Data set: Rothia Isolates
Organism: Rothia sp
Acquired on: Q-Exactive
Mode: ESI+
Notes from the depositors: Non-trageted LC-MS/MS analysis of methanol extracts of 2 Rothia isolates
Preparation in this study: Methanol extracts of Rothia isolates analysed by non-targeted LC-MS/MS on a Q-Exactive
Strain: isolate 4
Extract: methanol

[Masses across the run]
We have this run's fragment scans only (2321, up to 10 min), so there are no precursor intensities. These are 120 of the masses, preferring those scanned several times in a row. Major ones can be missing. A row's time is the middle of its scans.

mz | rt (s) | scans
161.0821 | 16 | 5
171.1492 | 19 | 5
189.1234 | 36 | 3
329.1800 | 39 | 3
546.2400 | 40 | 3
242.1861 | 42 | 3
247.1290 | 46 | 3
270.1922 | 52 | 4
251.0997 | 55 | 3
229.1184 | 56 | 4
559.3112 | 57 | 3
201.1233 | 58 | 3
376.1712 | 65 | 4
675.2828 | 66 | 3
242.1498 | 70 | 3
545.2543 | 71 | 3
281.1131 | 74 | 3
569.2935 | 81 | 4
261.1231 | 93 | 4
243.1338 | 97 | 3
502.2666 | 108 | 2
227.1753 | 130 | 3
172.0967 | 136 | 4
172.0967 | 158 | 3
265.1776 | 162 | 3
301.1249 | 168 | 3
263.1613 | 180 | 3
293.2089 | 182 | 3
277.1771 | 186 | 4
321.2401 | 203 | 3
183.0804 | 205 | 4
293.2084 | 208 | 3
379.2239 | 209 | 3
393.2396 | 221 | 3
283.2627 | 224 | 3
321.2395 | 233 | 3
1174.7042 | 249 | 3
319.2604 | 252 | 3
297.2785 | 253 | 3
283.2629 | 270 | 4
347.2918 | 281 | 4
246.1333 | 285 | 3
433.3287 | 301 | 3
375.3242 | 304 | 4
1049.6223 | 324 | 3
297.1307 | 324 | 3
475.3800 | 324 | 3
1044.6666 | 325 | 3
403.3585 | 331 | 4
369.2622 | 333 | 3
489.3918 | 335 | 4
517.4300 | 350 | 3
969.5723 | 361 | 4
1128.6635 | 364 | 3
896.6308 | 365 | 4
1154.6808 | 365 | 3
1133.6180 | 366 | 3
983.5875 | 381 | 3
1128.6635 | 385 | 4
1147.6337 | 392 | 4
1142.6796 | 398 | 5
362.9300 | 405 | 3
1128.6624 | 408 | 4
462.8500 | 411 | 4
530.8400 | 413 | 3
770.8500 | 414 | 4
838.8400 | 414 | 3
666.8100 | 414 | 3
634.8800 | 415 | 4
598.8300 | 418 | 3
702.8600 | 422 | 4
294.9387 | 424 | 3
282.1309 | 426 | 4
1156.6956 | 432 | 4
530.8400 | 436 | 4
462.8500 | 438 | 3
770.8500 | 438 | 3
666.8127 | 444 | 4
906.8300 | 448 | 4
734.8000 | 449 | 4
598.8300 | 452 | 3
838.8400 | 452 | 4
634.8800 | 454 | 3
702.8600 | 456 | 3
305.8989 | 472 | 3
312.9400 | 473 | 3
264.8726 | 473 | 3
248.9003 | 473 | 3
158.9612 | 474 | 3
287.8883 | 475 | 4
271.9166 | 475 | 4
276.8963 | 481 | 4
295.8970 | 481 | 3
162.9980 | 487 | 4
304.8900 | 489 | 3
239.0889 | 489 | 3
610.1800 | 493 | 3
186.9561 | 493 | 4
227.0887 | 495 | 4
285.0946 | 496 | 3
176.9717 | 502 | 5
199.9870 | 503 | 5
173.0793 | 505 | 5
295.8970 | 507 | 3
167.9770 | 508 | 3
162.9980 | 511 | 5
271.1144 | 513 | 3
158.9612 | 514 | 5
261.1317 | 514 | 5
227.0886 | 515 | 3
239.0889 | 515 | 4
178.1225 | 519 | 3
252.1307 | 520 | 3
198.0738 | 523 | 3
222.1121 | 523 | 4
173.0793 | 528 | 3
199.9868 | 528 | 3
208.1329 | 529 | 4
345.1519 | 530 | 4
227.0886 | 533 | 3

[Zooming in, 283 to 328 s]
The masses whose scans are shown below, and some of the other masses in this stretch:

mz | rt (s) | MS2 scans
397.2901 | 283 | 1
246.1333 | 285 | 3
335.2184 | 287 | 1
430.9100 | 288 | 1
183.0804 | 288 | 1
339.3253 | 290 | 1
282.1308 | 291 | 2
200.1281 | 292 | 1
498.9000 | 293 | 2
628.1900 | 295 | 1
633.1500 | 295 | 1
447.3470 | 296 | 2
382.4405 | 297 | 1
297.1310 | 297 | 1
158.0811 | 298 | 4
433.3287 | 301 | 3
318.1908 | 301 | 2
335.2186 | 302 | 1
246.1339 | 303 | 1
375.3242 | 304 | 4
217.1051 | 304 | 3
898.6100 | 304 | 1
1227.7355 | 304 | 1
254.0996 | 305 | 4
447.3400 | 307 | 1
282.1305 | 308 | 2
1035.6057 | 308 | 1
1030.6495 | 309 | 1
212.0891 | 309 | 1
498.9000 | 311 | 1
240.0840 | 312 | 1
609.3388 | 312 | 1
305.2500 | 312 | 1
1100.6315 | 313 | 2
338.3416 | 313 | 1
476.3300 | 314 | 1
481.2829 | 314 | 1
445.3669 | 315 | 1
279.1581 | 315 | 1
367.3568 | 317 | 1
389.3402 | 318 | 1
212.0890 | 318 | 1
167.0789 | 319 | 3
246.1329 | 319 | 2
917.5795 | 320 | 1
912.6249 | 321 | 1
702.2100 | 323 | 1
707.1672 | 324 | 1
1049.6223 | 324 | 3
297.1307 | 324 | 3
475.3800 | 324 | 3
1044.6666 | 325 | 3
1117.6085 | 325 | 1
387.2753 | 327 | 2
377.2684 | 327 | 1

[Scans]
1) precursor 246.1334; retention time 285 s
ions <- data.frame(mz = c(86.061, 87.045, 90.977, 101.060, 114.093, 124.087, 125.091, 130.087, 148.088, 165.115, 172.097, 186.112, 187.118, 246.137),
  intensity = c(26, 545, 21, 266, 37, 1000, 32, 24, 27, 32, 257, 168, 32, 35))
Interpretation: Ion C11H20NO5+, likely [M+H]+ of C11H19NO5; structure open. Confidence 0.91. Likely class: Carboxylic acids and derivatives.
Ranked candidates for C11H19NO5 [M+H]+:
  0.14 CCC(=O)OCCN(CCOC(C)=O)C(C)=O (in silico)
  0.05 CCC(=O)N(CCOC(C)=O)CCOC(C)=O (in silico)
  0.81 something else
Fragment ions:
  87.045 = C4H7O2+
  101.060 = C5H9O2+
  172.097 = C8H14NO3+
  186.112 = C9H16NO3+

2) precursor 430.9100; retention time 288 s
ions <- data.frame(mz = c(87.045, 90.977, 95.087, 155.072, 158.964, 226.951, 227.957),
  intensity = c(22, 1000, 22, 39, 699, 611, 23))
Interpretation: Likely salt cluster ion. Confidence 0.80.

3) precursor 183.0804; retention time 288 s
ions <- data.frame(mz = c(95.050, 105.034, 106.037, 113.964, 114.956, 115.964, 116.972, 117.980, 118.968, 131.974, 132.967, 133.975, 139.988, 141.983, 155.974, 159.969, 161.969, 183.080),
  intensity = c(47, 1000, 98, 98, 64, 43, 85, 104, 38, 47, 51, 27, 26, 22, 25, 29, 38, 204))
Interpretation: [M+H]+ of C13H10O; probably Benzophenone, O=C(c1ccccc1)c1ccccc1 or a near isomer. Confidence 0.78. Likely class: Benzene and substituted derivatives.
Ranked candidates for C13H10O [M+H]+:
  0.39 Benzophenone, O=C(c1ccccc1)c1ccccc1
  0.61 something else
Fragment ions:
  95.050 = C6H7O+
  105.034 = C7H5O+
  183.080 = C13H11O+ precursor

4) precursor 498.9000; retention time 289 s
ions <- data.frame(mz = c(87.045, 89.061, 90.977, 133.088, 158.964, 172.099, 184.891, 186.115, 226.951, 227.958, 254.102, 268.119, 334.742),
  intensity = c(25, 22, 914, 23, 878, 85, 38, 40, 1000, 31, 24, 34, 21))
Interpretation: Likely salt cluster ion. Confidence 0.96.

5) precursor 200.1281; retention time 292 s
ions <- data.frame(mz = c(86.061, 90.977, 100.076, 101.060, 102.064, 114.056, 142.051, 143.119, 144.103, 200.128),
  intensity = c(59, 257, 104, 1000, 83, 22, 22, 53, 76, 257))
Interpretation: Ion formula C10H18NO3+; adduct and structure open. Confidence 0.98.
Fragment ions:
  100.076 = C5H10NO+
  101.060 = C5H9O2+
  144.103 = C7H14NO2+
  200.128 = C10H18NO3+ precursor

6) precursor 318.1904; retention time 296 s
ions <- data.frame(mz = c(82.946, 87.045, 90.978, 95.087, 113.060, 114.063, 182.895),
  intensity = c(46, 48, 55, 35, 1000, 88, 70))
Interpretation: Ion formula probably C15H28NO6+. This ion alone may not settle the call. Confidence 0.73.
Fragment ions:
  113.060 = C6H9O2+

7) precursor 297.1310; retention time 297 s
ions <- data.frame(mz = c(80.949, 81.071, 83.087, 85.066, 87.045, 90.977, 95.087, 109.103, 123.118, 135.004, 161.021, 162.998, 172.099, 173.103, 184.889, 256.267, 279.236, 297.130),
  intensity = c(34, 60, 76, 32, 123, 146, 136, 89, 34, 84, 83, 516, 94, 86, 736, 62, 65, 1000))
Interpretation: Fragments with one fitting formula: 173.103 C6H13N4O2+, 87.045 C4H7O2+. No formula scored well. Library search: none.

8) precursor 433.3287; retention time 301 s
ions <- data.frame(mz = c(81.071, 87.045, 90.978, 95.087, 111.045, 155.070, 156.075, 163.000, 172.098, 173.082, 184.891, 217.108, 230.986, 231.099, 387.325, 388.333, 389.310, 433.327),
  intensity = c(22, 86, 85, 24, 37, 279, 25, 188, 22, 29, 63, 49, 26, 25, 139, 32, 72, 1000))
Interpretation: Fragments with one fitting formula: 173.082 C9H9N4+, 155.070 C8H11O3+. No formula scored well. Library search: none.

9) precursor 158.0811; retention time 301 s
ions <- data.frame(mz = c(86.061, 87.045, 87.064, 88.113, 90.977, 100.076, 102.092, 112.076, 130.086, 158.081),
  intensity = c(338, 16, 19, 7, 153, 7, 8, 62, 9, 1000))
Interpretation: Ion formula C7H12NO3+; adduct and structure open. Confidence 1.00.
Fragment ions:
  86.061 = C4H8NO+
  87.045 = C4H7O2+
  112.076 = C6H10NO+
  158.081 = C7H12NO3+ precursor

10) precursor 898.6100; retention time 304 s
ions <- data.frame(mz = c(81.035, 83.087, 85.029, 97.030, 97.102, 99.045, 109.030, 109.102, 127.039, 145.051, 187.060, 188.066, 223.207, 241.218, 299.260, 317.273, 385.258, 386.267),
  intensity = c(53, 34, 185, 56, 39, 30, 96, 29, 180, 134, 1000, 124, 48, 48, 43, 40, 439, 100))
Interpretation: Fragments with one fitting formula: 145.051 C7H5N4+, 127.039 C6H7O3+, 85.029 C4H5O2+. No formula scored well. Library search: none.

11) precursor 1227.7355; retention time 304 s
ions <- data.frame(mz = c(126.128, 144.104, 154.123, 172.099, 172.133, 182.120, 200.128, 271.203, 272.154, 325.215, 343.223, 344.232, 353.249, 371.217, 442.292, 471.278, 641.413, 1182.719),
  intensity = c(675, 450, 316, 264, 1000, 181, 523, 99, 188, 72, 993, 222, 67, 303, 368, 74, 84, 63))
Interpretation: Level 4: C59H99N7O19 | [M+NH4]+.
Fragment ions:
  126.128 = C8H16N+
  154.123 = C9H16NO+
  172.099 = C11H12N2+•
  172.133 = C9H18NO2+
  200.128 = C10H18NO3+
  343.223 = C17H31N2O5+
  371.217 = C18H31N2O6+

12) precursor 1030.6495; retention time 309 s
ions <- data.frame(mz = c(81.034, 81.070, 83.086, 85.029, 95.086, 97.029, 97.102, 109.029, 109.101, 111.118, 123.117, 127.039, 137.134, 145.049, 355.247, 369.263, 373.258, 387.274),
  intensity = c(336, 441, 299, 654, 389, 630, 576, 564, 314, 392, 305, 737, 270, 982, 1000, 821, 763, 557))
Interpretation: Fragments with one fitting formula: 127.039 C6H7O3+, 123.117 C9H15+, 109.101 C8H13+, 109.029 C6H5O2+, 97.102 C7H13+, 97.029 C5H5O2+, 95.086 C7H11+, 85.029 C4H5O2+, 83.086 C6H11+, 81.070 C6H9+, 81.034 C5H5O+. No formula scored well. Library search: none.

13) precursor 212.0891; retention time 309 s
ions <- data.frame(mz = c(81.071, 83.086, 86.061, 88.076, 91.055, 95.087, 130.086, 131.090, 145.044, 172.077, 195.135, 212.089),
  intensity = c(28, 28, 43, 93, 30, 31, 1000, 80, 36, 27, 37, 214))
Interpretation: Ion C8H15NNaO4+, likely [M+Na]+ of C8H15NO4; structure open. Confidence 0.80. Likely class: Carboxylic acids and derivatives. This ion alone may not settle the call.
Fragment ions:
  88.076 = C4H10NO+
  130.086 = C6H12NO2+
  212.089 = C8H15NNaO4+ precursor

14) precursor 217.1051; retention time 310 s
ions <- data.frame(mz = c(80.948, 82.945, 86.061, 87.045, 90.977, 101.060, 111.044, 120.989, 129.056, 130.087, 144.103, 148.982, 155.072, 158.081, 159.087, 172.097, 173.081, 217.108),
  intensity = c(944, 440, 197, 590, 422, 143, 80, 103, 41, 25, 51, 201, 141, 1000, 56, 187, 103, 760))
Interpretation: Fragments with one fitting formula: 172.097 C8H14NO3+, 158.081 C7H12NO3+, 86.061 C4H8NO+. No formula scored well. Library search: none.

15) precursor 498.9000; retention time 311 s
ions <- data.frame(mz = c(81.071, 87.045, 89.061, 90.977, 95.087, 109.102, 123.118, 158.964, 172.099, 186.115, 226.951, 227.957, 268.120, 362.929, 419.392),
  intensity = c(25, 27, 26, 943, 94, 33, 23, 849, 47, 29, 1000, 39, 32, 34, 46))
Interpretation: Likely salt cluster ion. Confidence 0.96.

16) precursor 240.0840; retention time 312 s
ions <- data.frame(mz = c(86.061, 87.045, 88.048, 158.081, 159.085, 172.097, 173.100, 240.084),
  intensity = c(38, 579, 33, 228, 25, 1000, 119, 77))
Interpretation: Fragments with one fitting formula: 172.097 C8H14NO3+, 158.081 C7H12NO3+, 87.045 C4H7O2+. Candidate ion formulas, none certain: C9H15NNaO5+ 0.21. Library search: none.

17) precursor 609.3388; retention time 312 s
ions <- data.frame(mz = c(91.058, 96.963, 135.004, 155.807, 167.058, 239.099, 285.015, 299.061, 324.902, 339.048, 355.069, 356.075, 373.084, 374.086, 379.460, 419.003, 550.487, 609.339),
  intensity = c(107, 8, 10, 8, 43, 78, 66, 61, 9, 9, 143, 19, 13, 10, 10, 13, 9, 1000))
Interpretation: Likely siloxane background ion. Confidence 0.95.

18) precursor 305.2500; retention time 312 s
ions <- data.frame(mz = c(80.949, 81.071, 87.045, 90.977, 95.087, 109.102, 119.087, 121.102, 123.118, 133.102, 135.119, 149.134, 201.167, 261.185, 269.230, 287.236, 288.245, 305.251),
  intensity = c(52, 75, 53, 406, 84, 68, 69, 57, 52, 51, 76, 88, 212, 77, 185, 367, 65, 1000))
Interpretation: Losses from the precursor: 2 H2O to 269.230. No formula scored well. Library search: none.

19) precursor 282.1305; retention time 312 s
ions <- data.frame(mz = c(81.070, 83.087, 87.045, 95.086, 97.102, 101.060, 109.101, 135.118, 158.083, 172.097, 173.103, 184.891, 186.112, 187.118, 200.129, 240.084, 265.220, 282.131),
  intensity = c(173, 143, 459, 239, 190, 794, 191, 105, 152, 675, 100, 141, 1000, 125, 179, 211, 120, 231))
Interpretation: Losses from the precursor: C3H6 to 240.084. Fragments with one fitting formula: 173.103 C6H13N4O2+, 172.097 C8H14NO3+, 109.101 C8H13+, 101.060 C5H9O2+, 97.102 C7H13+, 95.086 C7H11+, 87.045 C4H7O2+, 81.070 C6H9+. No formula scored well. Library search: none.

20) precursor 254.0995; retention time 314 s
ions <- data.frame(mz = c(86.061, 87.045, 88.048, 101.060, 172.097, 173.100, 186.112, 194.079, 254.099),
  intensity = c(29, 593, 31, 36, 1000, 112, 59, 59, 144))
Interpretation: [M+Na]+ of C10H17NO5; best candidate, uncertain: 2-[acetyl(2-acetyloxyethyl)amino]ethyl acetate, CC(=O)OCCN(CCOC(C)=O)C(C)=O. Confidence 0.65. Likely class: Carboxylic acids and derivatives.
Ranked candidates for C10H17NO5 [M+Na]+:
  0.65 2-[acetyl(2-acetyloxyethyl)amino]ethyl acetate, CC(=O)OCCN(CCOC(C)=O)C(C)=O
  0.35 something else
Fragment ions:
  87.045 = C4H7O2+
  172.097 = C8H14NO3+
  186.112 = C9H16NO3+
  194.079 = C8H13NNaO3+
  254.099 = C10H17NNaO5+ precursor

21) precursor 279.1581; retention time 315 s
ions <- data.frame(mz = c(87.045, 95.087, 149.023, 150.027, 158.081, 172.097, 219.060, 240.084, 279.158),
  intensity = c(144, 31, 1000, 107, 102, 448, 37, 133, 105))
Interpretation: Ion C16H23O4+, likely [M+H]+ of C16H22O4; structure open. Confidence 0.76. Likely class: Benzene and substituted derivatives.
Ranked candidates for C16H22O4 [M+H]+:
  0.26 Dibutyl phthalate, CCCCOC(=O)c1ccccc1C(=O)OCCCC
  0.03 Diisobutyl phthalate, CC(C)COC(=O)c1ccccc1C(=O)OCC(C)C
  0.71 something else
Fragment ions:
  87.045 = C4H7O2+
  149.023 = C8H5O3+
  279.158 = C16H23O4+ precursor

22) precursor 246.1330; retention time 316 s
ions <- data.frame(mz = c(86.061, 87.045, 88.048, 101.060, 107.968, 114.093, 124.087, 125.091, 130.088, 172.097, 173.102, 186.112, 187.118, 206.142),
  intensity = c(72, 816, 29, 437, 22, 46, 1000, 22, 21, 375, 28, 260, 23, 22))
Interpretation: Ion C11H20NO5+, likely [M+H]+ of C11H19NO5; structure open. Confidence 0.92. Likely class: Carboxylic acids and derivatives.
Ranked candidates for C11H19NO5 [M+H]+:
  0.14 CCC(=O)OCCN(CCOC(C)=O)C(C)=O (in silico)
  0.05 CCC(=O)N(CCOC(C)=O)CCOC(C)=O (in silico)
  0.81 something else
Fragment ions:
  87.045 = C4H7O2+
  101.060 = C5H9O2+
  172.097 = C8H14NO3+
  186.112 = C9H16NO3+

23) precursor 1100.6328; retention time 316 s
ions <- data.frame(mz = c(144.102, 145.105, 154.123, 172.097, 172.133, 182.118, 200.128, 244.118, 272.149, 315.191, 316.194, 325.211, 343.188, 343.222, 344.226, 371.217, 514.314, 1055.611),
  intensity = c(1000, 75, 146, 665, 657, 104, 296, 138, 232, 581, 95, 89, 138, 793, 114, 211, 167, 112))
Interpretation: Ion C52H90N7O18+, likely [M+NH4]+ of C52H86N6O18; structure open. Confidence 0.98.
Ranked candidates for C52H86N6O18 [M+NH4]+:
  0.13 Streptodepsipeptide P11B, CC1OC(=O)C(C(C)C)NC(=O)C(C)OC(=O)C(C(C)C)NC(=O)C(C(C)C)OC(=O)C(C(C)C)NC(=O)C(C)OC(=O)C(C(C)C)NC(=O)C(C(C)C)OC(=O)C(C(C)C)NC(=O)C(C)OC(=O)C(C(C)C)NC1=O
  0.87 something else
Fragment ions:
  144.102 = C7H14NO2+
  154.123 = C9H16NO+
  172.097 = C8H14NO3+
  172.133 = C9H18NO2+
  182.118 = C10H16NO2+
  200.128 = C10H18NO3+
  244.118 = C11H18NO5+
  272.149 = C13H22NO5+
  315.191 = C15H27N2O5+
  343.222 = C17H31N2O5+
  371.217 = C18H31N2O6+
  1055.611 = C51H87N6O17+

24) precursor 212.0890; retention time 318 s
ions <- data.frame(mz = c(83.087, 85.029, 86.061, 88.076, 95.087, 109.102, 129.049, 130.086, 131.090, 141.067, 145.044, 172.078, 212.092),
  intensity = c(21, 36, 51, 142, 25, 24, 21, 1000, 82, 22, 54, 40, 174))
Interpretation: Ion C8H15NNaO4+, likely [M+Na]+ of C8H15NO4; structure open. Confidence 0.80. Likely class: Carboxylic acids and derivatives. This ion alone may not settle the call.
Fragment ions:
  88.076 = C4H10NO+
  130.086 = C6H12NO2+

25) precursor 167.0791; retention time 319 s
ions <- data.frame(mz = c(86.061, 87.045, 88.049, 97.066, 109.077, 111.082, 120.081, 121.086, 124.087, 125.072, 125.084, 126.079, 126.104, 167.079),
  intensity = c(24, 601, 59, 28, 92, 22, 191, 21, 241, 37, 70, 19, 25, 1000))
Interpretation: Fragments with one fitting formula: 87.045 C4H7O2+. No formula scored well. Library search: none.

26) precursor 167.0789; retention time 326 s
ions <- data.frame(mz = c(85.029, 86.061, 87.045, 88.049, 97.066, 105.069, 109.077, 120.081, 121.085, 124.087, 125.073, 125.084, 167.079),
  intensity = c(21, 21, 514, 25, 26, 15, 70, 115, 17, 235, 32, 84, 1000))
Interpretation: Fragments with one fitting formula: 87.045 C4H7O2+. No formula scored well. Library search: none.

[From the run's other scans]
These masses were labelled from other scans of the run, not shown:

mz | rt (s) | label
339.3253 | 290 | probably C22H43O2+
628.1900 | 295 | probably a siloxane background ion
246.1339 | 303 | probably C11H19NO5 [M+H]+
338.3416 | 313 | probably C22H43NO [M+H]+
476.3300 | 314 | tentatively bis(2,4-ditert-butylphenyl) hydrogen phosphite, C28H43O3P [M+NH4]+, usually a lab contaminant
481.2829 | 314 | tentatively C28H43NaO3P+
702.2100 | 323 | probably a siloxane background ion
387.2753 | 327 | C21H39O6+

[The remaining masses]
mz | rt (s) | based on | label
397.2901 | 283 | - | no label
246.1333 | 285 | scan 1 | probably C11H19NO5 [M+H]+
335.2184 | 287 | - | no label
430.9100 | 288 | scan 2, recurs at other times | probably a salt cluster ion (perhaps background, or a peak's tail)
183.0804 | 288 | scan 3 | likely Benzophenone or an isomer, C13H10O [M+H]+, usually a lab contaminant
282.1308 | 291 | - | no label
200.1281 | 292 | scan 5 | C10H18NO3+
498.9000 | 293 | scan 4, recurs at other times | probably a salt cluster ion (perhaps background, or a peak's tail)
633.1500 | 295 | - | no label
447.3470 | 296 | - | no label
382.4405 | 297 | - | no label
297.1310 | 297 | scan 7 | no label
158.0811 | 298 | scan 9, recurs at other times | C7H12NO3+ (perhaps background, or a peak's tail)
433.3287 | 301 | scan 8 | no label
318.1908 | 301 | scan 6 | tentatively C15H28NO6+
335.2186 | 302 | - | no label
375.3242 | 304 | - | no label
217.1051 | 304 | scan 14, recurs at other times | no label (perhaps background, or a peak's tail)
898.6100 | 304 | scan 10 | no label
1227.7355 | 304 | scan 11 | probably C59H99N7O19 [M+NH4]+
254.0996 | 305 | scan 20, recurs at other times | tentatively 2-[acetyl(2-acetyloxyethyl)amino]ethyl acetate, C10H17NO5 [M+Na]+, usually a lab contaminant (perhaps background, or a peak's tail)
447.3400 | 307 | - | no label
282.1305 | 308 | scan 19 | no label
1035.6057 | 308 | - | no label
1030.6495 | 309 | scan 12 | no label
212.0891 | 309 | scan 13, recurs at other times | probably C8H15NO4 [M+Na]+ (perhaps background, or a peak's tail)
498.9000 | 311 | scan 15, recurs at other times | probably a salt cluster ion (perhaps background, or a peak's tail)
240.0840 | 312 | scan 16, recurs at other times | no label (perhaps background, or a peak's tail)
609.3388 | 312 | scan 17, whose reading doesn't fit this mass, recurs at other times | no label (perhaps background, or a peak's tail)
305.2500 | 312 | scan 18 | no label
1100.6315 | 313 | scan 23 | probably C52H86N6O18 [M+NH4]+
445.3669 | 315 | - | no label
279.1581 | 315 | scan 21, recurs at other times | probably C16H22O4 [M+H]+ (perhaps background, or a peak's tail)
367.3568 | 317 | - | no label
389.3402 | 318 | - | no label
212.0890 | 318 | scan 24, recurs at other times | probably C8H15NO4 [M+Na]+ (perhaps background, or a peak's tail)
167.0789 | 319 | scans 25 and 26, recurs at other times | no label (perhaps background, or a peak's tail)
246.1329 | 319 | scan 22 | probably C11H19NO5 [M+H]+
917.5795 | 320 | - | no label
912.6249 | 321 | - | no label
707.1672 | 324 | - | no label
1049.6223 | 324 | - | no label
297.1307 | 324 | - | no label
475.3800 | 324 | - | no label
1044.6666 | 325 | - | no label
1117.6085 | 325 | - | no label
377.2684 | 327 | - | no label